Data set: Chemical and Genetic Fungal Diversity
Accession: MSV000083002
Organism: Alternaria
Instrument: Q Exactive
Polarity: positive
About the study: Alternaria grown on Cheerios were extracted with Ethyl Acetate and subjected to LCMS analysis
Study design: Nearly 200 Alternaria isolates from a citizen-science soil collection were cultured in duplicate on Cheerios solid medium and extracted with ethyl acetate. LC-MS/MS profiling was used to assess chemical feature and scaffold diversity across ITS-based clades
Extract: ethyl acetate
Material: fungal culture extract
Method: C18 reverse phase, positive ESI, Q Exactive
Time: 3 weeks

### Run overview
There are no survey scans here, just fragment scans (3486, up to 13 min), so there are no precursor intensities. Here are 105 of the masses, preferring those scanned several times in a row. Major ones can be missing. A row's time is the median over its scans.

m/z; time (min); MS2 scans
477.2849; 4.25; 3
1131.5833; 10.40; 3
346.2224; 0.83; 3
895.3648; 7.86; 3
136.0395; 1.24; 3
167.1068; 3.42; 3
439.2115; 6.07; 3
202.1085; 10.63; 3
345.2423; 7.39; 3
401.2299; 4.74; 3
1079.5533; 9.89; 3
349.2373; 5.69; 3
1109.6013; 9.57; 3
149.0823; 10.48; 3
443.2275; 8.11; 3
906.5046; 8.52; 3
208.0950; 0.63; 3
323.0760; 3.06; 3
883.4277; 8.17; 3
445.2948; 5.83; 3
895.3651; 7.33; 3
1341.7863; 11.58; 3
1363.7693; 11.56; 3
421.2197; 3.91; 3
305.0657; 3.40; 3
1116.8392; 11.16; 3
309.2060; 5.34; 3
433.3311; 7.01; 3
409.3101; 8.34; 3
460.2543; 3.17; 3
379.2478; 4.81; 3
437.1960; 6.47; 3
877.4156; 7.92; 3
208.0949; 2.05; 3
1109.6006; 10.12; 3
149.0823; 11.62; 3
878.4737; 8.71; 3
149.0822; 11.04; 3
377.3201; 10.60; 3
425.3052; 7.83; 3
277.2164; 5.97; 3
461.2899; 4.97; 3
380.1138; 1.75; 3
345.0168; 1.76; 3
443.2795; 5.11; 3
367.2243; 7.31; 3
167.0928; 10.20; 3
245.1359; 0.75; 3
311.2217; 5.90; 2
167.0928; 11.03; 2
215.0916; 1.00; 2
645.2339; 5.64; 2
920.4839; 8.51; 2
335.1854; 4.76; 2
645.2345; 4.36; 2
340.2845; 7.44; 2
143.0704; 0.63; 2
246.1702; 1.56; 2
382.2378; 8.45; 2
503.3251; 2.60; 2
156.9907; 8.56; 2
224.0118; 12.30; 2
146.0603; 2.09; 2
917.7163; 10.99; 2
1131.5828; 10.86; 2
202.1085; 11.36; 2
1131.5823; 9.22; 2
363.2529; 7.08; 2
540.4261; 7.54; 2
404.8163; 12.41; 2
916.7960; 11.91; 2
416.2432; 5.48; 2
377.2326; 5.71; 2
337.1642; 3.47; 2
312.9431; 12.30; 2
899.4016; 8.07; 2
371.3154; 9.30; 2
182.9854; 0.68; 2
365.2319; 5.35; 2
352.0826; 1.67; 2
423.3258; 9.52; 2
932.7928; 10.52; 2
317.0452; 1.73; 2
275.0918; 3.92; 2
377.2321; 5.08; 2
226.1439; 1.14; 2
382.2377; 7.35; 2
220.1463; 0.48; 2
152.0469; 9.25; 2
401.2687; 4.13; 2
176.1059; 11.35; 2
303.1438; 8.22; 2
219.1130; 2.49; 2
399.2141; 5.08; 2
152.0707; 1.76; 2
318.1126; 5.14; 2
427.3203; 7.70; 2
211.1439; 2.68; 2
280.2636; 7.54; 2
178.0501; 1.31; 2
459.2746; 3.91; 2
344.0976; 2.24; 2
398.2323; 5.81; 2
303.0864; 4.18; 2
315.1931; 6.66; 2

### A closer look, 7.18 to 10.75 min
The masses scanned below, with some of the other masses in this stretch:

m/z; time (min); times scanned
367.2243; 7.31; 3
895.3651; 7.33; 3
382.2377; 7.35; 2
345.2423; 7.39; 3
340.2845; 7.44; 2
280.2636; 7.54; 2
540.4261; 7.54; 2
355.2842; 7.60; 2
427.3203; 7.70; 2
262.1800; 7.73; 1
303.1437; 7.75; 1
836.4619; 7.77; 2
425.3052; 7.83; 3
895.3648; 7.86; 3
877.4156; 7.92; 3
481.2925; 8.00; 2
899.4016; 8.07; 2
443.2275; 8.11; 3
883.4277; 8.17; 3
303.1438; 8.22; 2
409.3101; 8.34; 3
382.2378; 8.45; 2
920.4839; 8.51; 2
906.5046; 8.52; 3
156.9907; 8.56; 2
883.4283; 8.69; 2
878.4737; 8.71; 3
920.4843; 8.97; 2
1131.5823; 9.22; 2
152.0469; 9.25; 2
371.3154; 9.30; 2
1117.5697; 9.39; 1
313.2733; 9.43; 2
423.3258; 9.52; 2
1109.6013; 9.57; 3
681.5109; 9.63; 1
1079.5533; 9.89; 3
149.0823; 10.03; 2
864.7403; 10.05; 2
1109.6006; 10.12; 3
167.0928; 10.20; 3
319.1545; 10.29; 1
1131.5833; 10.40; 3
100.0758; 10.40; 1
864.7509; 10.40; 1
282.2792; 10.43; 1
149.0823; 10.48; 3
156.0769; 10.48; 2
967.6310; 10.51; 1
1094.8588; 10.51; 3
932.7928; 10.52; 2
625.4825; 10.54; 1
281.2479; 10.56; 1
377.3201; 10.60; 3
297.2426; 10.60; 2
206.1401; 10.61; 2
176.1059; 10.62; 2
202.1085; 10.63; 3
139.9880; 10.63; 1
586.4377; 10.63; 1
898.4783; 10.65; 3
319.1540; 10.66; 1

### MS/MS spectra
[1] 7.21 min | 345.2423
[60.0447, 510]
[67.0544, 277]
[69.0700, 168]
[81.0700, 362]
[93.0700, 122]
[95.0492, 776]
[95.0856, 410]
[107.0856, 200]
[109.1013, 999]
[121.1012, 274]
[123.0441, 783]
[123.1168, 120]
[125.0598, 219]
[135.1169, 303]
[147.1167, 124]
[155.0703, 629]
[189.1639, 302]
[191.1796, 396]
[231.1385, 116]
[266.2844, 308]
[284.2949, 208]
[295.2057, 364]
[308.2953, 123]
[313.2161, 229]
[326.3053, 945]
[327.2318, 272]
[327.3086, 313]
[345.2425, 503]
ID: The ion is C22H33O3+. Estimated probability 0.93.
Annotated peaks: m/z 345.2425 C22H33O3+ precursor; m/z 327.2318 C22H31O2+ (loss of H2O); m/z 313.2161 C21H29O2+ (loss of CH4O); m/z 295.2057 C21H27O+; m/z 231.1385 C15H19O2+; m/z 191.1796 C14H23+; m/z 189.1639 C14H21+; m/z 155.0703 C8H11O3+; m/z 147.1167 C11H15+; m/z 135.1169 C10H15+; m/z 125.0598 C7H9O2+; m/z 123.1168 C9H15+; m/z 123.0441 C7H7O2+; m/z 121.1012 C9H13+; m/z 109.1013 C8H13+; m/z 107.0856 C8H11+; m/z 95.0856 C7H11+; m/z 95.0492 C6H7O+; m/z 93.0700 C7H9+; m/z 81.0700 C6H9+; m/z 69.0700 C5H9+; m/z 67.0544 C5H7+

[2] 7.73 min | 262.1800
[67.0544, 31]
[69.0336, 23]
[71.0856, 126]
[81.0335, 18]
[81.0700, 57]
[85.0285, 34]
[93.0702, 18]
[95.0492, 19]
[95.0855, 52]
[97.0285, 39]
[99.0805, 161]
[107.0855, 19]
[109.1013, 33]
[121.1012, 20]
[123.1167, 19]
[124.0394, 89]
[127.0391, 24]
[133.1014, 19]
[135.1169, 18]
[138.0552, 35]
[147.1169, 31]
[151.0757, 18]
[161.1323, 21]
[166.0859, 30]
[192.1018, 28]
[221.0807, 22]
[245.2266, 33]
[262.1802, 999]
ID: Likely formula C16H23NO2 ([M+H]+, ion C16H24NO2+). Estimated probability 0.85.
Annotated peaks: m/z 262.1802 C16H24NO2+ precursor; m/z 192.1018 C11H14NO2+ (loss of C5H10); m/z 166.0859 C9H12NO2+ (loss of C7H12); m/z 161.1323 C12H17+; m/z 151.0757 C9H11O2+; m/z 147.1169 C11H15+; m/z 138.0552 C7H8NO2+; m/z 135.1169 C10H15+; m/z 133.1014 C10H13+; m/z 124.0394 C6H6NO2+; m/z 123.1167 C9H15+; m/z 121.1012 C9H13+; m/z 109.1013 C8H13+; m/z 107.0855 C8H11+; m/z 99.0805 C6H11O+; m/z 97.0285 C5H5O2+; m/z 95.0855 C7H11+; m/z 95.0492 C6H7O+; m/z 93.0702 C7H9+; m/z 85.0285 C4H5O2+; m/z 81.0700 C6H9+; m/z 81.0335 C5H5O+; m/z 71.0856 C5H11+; m/z 69.0336 C4H5O+; m/z 67.0544 C5H7+

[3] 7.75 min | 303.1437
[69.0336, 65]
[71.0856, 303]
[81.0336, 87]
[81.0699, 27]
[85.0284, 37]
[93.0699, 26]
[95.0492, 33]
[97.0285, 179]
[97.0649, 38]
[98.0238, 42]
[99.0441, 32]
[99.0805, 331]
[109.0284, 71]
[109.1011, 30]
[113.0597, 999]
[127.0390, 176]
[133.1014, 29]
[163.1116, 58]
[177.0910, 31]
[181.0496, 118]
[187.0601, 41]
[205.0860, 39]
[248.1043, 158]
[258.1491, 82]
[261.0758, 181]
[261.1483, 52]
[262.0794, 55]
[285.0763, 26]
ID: The ion is C14H23O7+. A better scan would help confirm this. Estimated probability 0.96.
Annotated peaks: m/z 248.1043 C14H16O4+•; m/z 187.0601 C8H11O5+; m/z 163.1116 C11H15O+; m/z 127.0390 C6H7O3+; m/z 113.0597 C6H9O2+; m/z 109.0284 C6H5O2+; m/z 99.0805 C6H11O+; m/z 97.0285 C5H5O2+; m/z 81.0336 C5H5O+; m/z 71.0856 C5H11+; m/z 69.0336 C4H5O+

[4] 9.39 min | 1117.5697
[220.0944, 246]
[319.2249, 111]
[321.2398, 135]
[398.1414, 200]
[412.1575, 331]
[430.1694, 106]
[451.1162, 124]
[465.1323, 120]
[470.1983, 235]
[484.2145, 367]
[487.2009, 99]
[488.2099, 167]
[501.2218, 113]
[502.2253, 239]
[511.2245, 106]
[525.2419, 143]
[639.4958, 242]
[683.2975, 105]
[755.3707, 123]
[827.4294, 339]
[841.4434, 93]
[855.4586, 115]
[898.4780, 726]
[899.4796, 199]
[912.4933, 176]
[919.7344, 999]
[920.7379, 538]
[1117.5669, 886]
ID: Formula: undetermined. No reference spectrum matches.

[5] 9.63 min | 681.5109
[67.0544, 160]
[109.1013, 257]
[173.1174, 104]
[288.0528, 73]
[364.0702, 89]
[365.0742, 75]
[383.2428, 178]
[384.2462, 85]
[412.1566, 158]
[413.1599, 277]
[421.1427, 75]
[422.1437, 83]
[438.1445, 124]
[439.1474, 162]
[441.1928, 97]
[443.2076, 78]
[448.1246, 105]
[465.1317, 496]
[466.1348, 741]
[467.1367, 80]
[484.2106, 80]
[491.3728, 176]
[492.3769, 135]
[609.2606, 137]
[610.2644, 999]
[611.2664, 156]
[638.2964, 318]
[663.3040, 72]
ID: Low-mass fragments fit 173.1174 C9H17O3+, 109.1013 C8H13+, 67.0544 C5H7+. Formula: undetermined. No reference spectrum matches.

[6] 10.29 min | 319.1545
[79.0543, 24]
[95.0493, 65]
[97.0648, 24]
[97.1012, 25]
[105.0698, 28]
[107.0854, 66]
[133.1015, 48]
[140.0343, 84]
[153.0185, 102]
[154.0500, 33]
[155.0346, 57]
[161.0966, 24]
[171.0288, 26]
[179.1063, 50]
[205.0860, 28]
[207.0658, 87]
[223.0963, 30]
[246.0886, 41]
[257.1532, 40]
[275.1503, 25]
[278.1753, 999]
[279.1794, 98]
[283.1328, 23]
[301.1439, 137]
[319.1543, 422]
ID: Likely formula C18H22O5 ([M+H]+, ion C18H23O5+). Some main peaks are unassigned, so the spectrum may be mixed.

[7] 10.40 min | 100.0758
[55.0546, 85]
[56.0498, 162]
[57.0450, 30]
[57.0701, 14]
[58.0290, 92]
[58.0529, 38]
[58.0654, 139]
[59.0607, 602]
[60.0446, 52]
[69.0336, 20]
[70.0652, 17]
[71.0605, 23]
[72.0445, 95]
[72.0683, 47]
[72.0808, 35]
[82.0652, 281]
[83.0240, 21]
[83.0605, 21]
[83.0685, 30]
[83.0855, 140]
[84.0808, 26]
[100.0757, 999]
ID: The ion is C5H10NO+. Estimated probability 0.99.
Annotated peaks: m/z 100.0757 C5H10NO+ precursor; m/z 82.0652 C5H8N+ (loss of H2O); m/z 72.0808 C4H10N+ (loss of CO); m/z 72.0445 C3H6NO+ (loss of C2H4); m/z 60.0446 C2H6NO+ (loss of C3H4); m/z 58.0654 C3H8N+ (loss of C2H2O); m/z 58.0290 C2H4NO+ (loss of C3H6); m/z 56.0498 C3H6N+ (loss of C2H4O); m/z 55.0546 C4H7+ (loss of CH3NO)

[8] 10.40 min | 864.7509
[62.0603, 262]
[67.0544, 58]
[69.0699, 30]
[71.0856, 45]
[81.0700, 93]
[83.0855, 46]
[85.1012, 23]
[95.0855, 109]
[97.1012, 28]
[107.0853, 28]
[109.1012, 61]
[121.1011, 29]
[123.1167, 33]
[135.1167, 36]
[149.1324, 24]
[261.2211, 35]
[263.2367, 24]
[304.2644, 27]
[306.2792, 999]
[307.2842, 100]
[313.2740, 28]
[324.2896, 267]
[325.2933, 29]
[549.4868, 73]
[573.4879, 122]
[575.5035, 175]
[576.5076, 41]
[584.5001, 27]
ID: Low-mass fragments fit 109.1012 C8H13+, 95.0855 C7H11+, 81.0700 C6H9+, 67.0544 C5H7+, 62.0603 C2H8NO+. Formula: undetermined. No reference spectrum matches.

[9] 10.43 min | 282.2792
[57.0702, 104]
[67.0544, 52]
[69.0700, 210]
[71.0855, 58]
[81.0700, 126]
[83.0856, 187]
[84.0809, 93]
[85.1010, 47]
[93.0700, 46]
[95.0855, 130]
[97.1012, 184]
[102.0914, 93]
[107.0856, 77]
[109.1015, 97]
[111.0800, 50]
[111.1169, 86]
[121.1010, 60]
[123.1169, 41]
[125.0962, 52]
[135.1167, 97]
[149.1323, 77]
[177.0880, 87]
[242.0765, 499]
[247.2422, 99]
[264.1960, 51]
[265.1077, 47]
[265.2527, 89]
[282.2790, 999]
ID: The ion is C18H36NO+. Estimated probability 0.99. Likely class: Fatty Acyls.
Annotated peaks: m/z 282.2790 C18H36NO+ precursor; m/z 265.2527 C18H33O+ (loss of NH3); m/z 247.2422 C18H31+ (loss of H2O + NH3); m/z 149.1323 C11H17+; m/z 135.1167 C10H15+; m/z 125.0962 C8H13O+; m/z 123.1169 C9H15+; m/z 121.1010 C9H13+; m/z 111.1169 C8H15+; m/z 111.0800 C7H11O+; m/z 109.1015 C8H13+; m/z 107.0856 C8H11+; m/z 102.0914 C5H12NO+; m/z 97.1012 C7H13+; m/z 95.0855 C7H11+; m/z 93.0700 C7H9+; m/z 85.1010 C6H13+; m/z 84.0809 C5H10N+; m/z 83.0856 C6H11+; m/z 81.0700 C6H9+; m/z 71.0855 C5H11+; m/z 69.0700 C5H9+; m/z 67.0544 C5H7+; m/z 57.0702 C4H9+

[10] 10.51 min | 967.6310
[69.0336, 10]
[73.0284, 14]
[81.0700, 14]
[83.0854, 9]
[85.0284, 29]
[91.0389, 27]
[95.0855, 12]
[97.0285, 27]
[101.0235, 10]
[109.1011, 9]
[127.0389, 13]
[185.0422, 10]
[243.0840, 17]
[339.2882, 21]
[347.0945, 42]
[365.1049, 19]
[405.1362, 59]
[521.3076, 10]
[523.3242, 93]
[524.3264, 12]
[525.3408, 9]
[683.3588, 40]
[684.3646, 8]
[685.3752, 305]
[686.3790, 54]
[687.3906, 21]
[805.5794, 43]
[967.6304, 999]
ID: Precursor loses C6H10O5 to 805.5794. Low-mass fragments fit 97.0285 C5H5O2+, 91.0389 C3H7O3+, 85.0284 C4H5O2+. Formula: undetermined. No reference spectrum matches.

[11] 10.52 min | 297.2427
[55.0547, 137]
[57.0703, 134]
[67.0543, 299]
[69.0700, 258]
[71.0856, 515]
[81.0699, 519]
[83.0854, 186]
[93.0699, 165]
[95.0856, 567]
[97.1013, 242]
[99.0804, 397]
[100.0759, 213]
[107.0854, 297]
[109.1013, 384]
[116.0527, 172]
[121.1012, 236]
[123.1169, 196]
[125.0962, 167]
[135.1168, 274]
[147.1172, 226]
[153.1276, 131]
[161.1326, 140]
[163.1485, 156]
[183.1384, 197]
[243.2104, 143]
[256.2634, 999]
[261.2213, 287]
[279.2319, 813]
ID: The ion is C18H33O3+. Estimated probability 1.00.
Annotated peaks: m/z 279.2319 C18H31O2+ (loss of H2O); m/z 261.2213 C18H29O+ (loss of 2 H2O); m/z 243.2104 C18H27+ (loss of 3 H2O); m/z 183.1384 C11H19O2+; m/z 163.1485 C12H19+; m/z 161.1326 C12H17+; m/z 153.1276 C10H17O+; m/z 147.1172 C11H15+; m/z 135.1168 C10H15+; m/z 125.0962 C8H13O+; m/z 123.1169 C9H15+; m/z 121.1012 C9H13+; m/z 109.1013 C8H13+; m/z 107.0854 C8H11+; m/z 99.0804 C6H11O+; m/z 97.1013 C7H13+; m/z 95.0856 C7H11+; m/z 93.0699 C7H9+; m/z 83.0854 C6H11+; m/z 81.0699 C6H9+; m/z 71.0856 C5H11+; m/z 69.0700 C5H9+; m/z 67.0543 C5H7+; m/z 57.0703 C4H9+; m/z 55.0547 C4H7+

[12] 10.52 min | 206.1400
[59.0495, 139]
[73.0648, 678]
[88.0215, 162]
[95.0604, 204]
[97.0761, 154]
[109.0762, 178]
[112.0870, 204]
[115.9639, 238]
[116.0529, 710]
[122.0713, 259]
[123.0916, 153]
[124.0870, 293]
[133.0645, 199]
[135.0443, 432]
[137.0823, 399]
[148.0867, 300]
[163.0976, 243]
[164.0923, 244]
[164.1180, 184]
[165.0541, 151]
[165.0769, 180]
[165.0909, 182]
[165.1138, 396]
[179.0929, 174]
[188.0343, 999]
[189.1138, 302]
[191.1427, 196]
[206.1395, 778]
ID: Tentative composition C10H16N5+. Another ion of the same compound would help confirm this. Estimated probability 0.70.
Annotated peaks: m/z 206.1395 C10H16N5+ precursor; m/z 189.1138 C10H13N4+ (loss of NH3); m/z 165.1138 C8H13N4+ (loss of C2H3N); m/z 164.1180 C9H14N3+ (loss of CH2N2); m/z 164.0923 C7H10N5+ (loss of C3H6); m/z 163.0976 C8H11N4+ (loss of C2H5N); m/z 148.0867 C8H10N3+ (loss of C2H6N2); m/z 137.0823 C6H9N4+ (loss of C4H7N); m/z 133.0645 C7H7N3+•; m/z 124.0870 C6H10N3+ (loss of C4H6N2); m/z 123.0916 C7H11N2+ (loss of C3H5N3); m/z 122.0713 C6H8N3+ (loss of C4H8N2); m/z 112.0870 C5H10N3+ (loss of C5H6N2); m/z 109.0762 C6H9N2+ (loss of C4H7N3); m/z 97.0761 C5H9N2+; m/z 95.0604 C5H7N2+

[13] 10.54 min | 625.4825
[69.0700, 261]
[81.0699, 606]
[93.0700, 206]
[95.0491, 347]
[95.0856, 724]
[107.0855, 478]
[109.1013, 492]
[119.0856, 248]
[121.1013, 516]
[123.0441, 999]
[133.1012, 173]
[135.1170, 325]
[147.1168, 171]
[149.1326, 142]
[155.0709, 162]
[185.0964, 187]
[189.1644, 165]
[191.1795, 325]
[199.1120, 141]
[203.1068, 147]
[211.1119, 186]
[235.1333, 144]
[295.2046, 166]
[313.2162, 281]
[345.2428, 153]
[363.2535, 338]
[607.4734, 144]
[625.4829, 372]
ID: The ion is C40H65O5+. A better scan would help confirm this. Estimated probability 0.91.
Annotated peaks: m/z 625.4829 C40H65O5+ precursor; m/z 607.4734 C40H63O4+ (loss of H2O); m/z 363.2535 C22H35O4+; m/z 345.2428 C22H33O3+; m/z 313.2162 C21H29O2+; m/z 235.1333 C14H19O3+; m/z 211.1119 C15H15O+; m/z 203.1068 C13H15O2+; m/z 199.1120 C14H15O+; m/z 191.1795 C14H23+; m/z 189.1644 C14H21+; m/z 185.0964 C13H13O+; m/z 155.0709 C8H11O3+; m/z 149.1326 C11H17+; m/z 147.1168 C11H15+; m/z 135.1170 C10H15+; m/z 133.1012 C10H13+; m/z 123.0441 C7H7O2+; m/z 121.1013 C9H13+; m/z 119.0856 C9H11+; m/z 109.1013 C8H13+; m/z 107.0855 C8H11+; m/z 95.0856 C7H11+; m/z 95.0491 C6H7O+; m/z 93.0700 C7H9+; m/z 81.0699 C6H9+; m/z 69.0700 C5H9+

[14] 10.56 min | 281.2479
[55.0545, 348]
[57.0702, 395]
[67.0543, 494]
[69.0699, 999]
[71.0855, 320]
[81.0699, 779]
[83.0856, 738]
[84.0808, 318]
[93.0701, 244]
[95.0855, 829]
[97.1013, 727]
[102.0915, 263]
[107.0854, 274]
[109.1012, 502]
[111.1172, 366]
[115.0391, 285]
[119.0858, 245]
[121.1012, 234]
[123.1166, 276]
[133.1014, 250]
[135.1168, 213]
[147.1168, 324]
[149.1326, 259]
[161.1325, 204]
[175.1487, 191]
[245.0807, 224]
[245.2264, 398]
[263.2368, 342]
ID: Precursor loses H2O to 263.2368, 2 H2O to 245.2264. Low-mass fragments fit 149.1326 C11H17+, 135.1168 C10H15+, 123.1166 C9H15+, 121.1012 C9H13+, 111.1172 C8H15+, 109.1012 C8H13+, 107.0854 C8H11+, 97.1013 C7H13+, 95.0855 C7H11+, 93.0701 C7H9+, 83.0856 C6H11+, 81.0699 C6H9+, 71.0855 C5H11+, 69.0699 C5H9+, 67.0543 C5H7+, 57.0702 C4H9+, 55.0545 C4H7+. Formula: undetermined. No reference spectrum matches.

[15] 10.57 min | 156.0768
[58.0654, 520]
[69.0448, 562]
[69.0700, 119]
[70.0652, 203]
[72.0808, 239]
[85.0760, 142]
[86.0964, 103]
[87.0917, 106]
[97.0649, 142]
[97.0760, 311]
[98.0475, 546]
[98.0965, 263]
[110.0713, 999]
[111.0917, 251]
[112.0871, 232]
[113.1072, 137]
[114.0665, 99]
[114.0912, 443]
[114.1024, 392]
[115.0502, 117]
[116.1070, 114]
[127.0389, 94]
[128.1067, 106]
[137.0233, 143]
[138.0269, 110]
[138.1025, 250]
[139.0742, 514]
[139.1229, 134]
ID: [M+H]+ of C6H9N3O2; best candidate, uncertain: histidine, NC(Cc1c[nH]cn1)C(=O)O. Estimated probability 0.58.
Chance of each structure for C6H9N3O2 [M+H]+: histidine, NC(Cc1c[nH]cn1)C(=O)O (58%); something else (42%)
Annotated peaks: m/z 139.0742 C6H9N3O+•; m/z 115.0502 C4H7N2O2+ (loss of C2H3N); m/z 114.0665 C4H8N3O+ (loss of C2H2O); m/z 112.0871 C5H10N3+ (loss of CO2); m/z 110.0713 C5H8N3+ (loss of CH2O2); m/z 97.0760 C5H9N2+ (loss of CHNO2); m/z 85.0760 C4H9N2+ (loss of C2HNO2); m/z 72.0808 C4H10N+ (loss of C2N2O2); m/z 70.0652 C4H8N+ (loss of C2H2N2O2); m/z 69.0700 C5H9+ (loss of CHN3O2); m/z 69.0448 C3H5N2+ (loss of C3H5NO2); m/z 58.0654 C3H8N+ (loss of C3H2N2O2)

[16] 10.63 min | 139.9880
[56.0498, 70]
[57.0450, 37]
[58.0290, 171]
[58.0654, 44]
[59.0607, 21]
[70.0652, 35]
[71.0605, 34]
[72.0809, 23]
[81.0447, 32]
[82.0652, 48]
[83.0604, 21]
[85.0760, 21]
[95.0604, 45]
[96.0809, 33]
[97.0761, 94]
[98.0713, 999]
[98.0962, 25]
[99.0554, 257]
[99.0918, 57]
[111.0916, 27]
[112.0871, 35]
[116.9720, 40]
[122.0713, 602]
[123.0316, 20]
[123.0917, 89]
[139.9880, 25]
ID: Formula: undetermined. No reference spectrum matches.

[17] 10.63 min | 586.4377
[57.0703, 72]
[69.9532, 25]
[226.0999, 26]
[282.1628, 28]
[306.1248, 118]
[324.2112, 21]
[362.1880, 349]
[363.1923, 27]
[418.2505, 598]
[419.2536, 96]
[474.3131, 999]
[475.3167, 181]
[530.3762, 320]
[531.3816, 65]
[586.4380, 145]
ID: Likely formula C36H60NO3P ([M+H]+, ion C36H61NO3P+). Estimated probability 0.83. Likely class: Benzene and substituted derivatives.
Chance of each structure for C36H60NO3P [M+H]+: CCCCN(CCCC)P(=O)(Oc1ccc(C(C)(C)C)cc1C(C)(C)C)Oc1ccc(C(C)(C)C)cc1C(C)(C)C (in silico) (11%); CC(C)(C)c1cc(C(C)(C)C)c(OP(N)(=O)Oc2c(C(C)(C)C)cc(C(C)(C)C)cc2C(C)(C)C)c(C(C)(C)C)c1 (in silico) (3%); something else (86%)
Annotated peaks: m/z 586.4380 C36H61NO3P+ precursor; m/z 530.3762 C32H53NO3P+ (loss of C4H8); m/z 474.3131 C28H45NO3P+; m/z 418.2505 C24H37NO3P+; m/z 362.1880 C20H29NO3P+; m/z 306.1248 C16H21NO3P+; m/z 57.0703 C4H9+

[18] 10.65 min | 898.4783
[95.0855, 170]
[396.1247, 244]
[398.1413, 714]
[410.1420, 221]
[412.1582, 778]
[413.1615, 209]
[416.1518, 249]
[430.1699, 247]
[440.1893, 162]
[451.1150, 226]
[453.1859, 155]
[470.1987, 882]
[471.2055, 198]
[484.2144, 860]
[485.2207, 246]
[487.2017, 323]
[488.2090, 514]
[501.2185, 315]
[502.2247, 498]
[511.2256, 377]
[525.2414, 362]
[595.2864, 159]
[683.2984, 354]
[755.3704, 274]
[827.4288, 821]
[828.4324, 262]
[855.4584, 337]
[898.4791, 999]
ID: Low-mass fragments fit 95.0855 C7H11+. Formula: undetermined. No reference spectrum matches.

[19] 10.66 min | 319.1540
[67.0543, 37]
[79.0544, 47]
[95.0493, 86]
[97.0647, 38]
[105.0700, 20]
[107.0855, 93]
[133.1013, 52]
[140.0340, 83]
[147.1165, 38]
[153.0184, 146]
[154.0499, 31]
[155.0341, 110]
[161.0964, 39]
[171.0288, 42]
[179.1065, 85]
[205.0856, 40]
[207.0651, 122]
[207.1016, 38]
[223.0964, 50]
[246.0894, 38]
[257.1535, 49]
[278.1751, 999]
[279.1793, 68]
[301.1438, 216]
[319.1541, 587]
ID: Likely formula C18H22O5 ([M+H]+, ion C18H23O5+).

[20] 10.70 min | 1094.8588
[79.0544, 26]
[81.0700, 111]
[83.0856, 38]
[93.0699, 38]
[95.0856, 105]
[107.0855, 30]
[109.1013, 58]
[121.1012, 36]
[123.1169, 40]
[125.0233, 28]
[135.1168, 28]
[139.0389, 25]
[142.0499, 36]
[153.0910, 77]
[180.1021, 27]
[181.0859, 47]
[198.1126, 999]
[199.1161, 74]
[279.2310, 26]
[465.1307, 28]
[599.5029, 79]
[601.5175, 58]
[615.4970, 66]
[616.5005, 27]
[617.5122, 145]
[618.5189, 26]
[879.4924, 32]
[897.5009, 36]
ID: Low-mass fragments fit 109.1013 C8H13+, 95.0856 C7H11+, 81.0700 C6H9+. Formula: undetermined. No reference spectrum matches.

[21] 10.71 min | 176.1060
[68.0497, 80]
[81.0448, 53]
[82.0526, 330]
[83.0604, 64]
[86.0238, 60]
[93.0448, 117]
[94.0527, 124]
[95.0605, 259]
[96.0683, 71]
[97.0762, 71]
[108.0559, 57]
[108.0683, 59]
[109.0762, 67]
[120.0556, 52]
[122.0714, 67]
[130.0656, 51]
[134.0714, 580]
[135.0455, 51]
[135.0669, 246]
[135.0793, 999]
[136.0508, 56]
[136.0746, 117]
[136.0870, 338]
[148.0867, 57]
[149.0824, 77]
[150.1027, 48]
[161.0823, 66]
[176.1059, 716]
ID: Low-mass fragments fit 161.0823 C8H9N4+, 149.0824 C7H9N4+, 148.0867 C8H10N3+, 136.0870 C7H10N3+, 135.0669 C6H7N4+, 134.0714 C7H8N3+, 130.0656 C9H8N+, 122.0714 C6H8N3+, 120.0556 C6H6N3+, 109.0762 C6H9N2+, 108.0559 C5H6N3+, 68.0497 C4H6N+. Formula: undetermined. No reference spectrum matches.

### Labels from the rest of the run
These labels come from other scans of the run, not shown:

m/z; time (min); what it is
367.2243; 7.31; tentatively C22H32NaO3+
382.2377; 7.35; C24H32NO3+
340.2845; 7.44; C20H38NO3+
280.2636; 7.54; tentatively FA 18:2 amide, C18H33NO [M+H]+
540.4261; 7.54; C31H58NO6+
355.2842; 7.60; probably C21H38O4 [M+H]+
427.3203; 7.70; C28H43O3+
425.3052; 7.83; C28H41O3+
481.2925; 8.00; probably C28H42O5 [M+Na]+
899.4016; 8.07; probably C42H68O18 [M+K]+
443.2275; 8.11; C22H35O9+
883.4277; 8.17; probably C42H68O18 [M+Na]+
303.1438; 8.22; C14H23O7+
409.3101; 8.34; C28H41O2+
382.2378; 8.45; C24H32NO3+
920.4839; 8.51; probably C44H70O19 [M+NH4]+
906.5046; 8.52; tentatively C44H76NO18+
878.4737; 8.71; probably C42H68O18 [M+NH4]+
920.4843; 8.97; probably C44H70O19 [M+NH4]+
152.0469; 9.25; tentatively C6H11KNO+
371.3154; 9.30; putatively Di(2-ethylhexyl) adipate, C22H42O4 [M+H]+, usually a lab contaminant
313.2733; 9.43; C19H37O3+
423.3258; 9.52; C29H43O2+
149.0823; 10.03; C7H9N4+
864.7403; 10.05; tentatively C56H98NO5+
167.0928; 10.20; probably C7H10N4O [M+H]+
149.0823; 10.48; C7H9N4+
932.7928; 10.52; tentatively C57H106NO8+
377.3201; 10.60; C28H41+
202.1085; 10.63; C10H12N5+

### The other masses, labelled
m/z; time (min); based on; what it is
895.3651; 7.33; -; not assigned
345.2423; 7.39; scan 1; C22H33O3+
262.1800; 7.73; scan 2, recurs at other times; probably C16H23NO2 [M+H]+ (perhaps background, or a peak's tail)
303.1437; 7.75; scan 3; probably C14H23O7+
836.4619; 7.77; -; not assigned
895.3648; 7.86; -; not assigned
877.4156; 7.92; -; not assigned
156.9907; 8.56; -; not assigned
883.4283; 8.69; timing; probably [M+Na]+ of the molecule that gives 878.4737 (C42H68O18)
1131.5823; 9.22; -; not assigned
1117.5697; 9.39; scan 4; not assigned
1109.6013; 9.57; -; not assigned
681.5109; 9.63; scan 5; not assigned
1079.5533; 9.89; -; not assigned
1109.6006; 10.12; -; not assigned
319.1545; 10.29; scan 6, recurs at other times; probably C18H22O5 [M+H]+ (the spectrum may be mixed) (perhaps background, or a peak's tail)
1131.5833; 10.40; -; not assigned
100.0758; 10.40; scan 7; C5H10NO+
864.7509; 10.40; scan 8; not assigned
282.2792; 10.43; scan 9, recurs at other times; C18H36NO+ (perhaps background, or a peak's tail)
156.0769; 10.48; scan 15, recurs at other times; tentatively histidine, C6H9N3O2 [M+H]+ (perhaps background, or a peak's tail)
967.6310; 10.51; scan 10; not assigned
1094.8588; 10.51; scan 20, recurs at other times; not assigned (perhaps background, or a peak's tail)
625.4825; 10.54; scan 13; probably C40H65O5+
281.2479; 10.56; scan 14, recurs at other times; not assigned (perhaps background, or a peak's tail)
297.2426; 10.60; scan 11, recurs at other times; C18H33O3+ (perhaps background, or a peak's tail)
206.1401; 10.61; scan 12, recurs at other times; tentatively C10H16N5+ (perhaps background, or a peak's tail)
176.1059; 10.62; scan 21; not assigned
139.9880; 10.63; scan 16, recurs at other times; not assigned (perhaps background, or a peak's tail)
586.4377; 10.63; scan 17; probably C36H60NO3P [M+H]+
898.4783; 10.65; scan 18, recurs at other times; not assigned (perhaps background, or a peak's tail)
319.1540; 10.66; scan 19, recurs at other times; probably C18H22O5 [M+H]+ (perhaps background, or a peak's tail)

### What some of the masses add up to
- At 8.71 min, 2 masses probably come from one molecule, C42H68O18: 878.4737 [M+NH4]+ and 883.4283 [M+Na]+.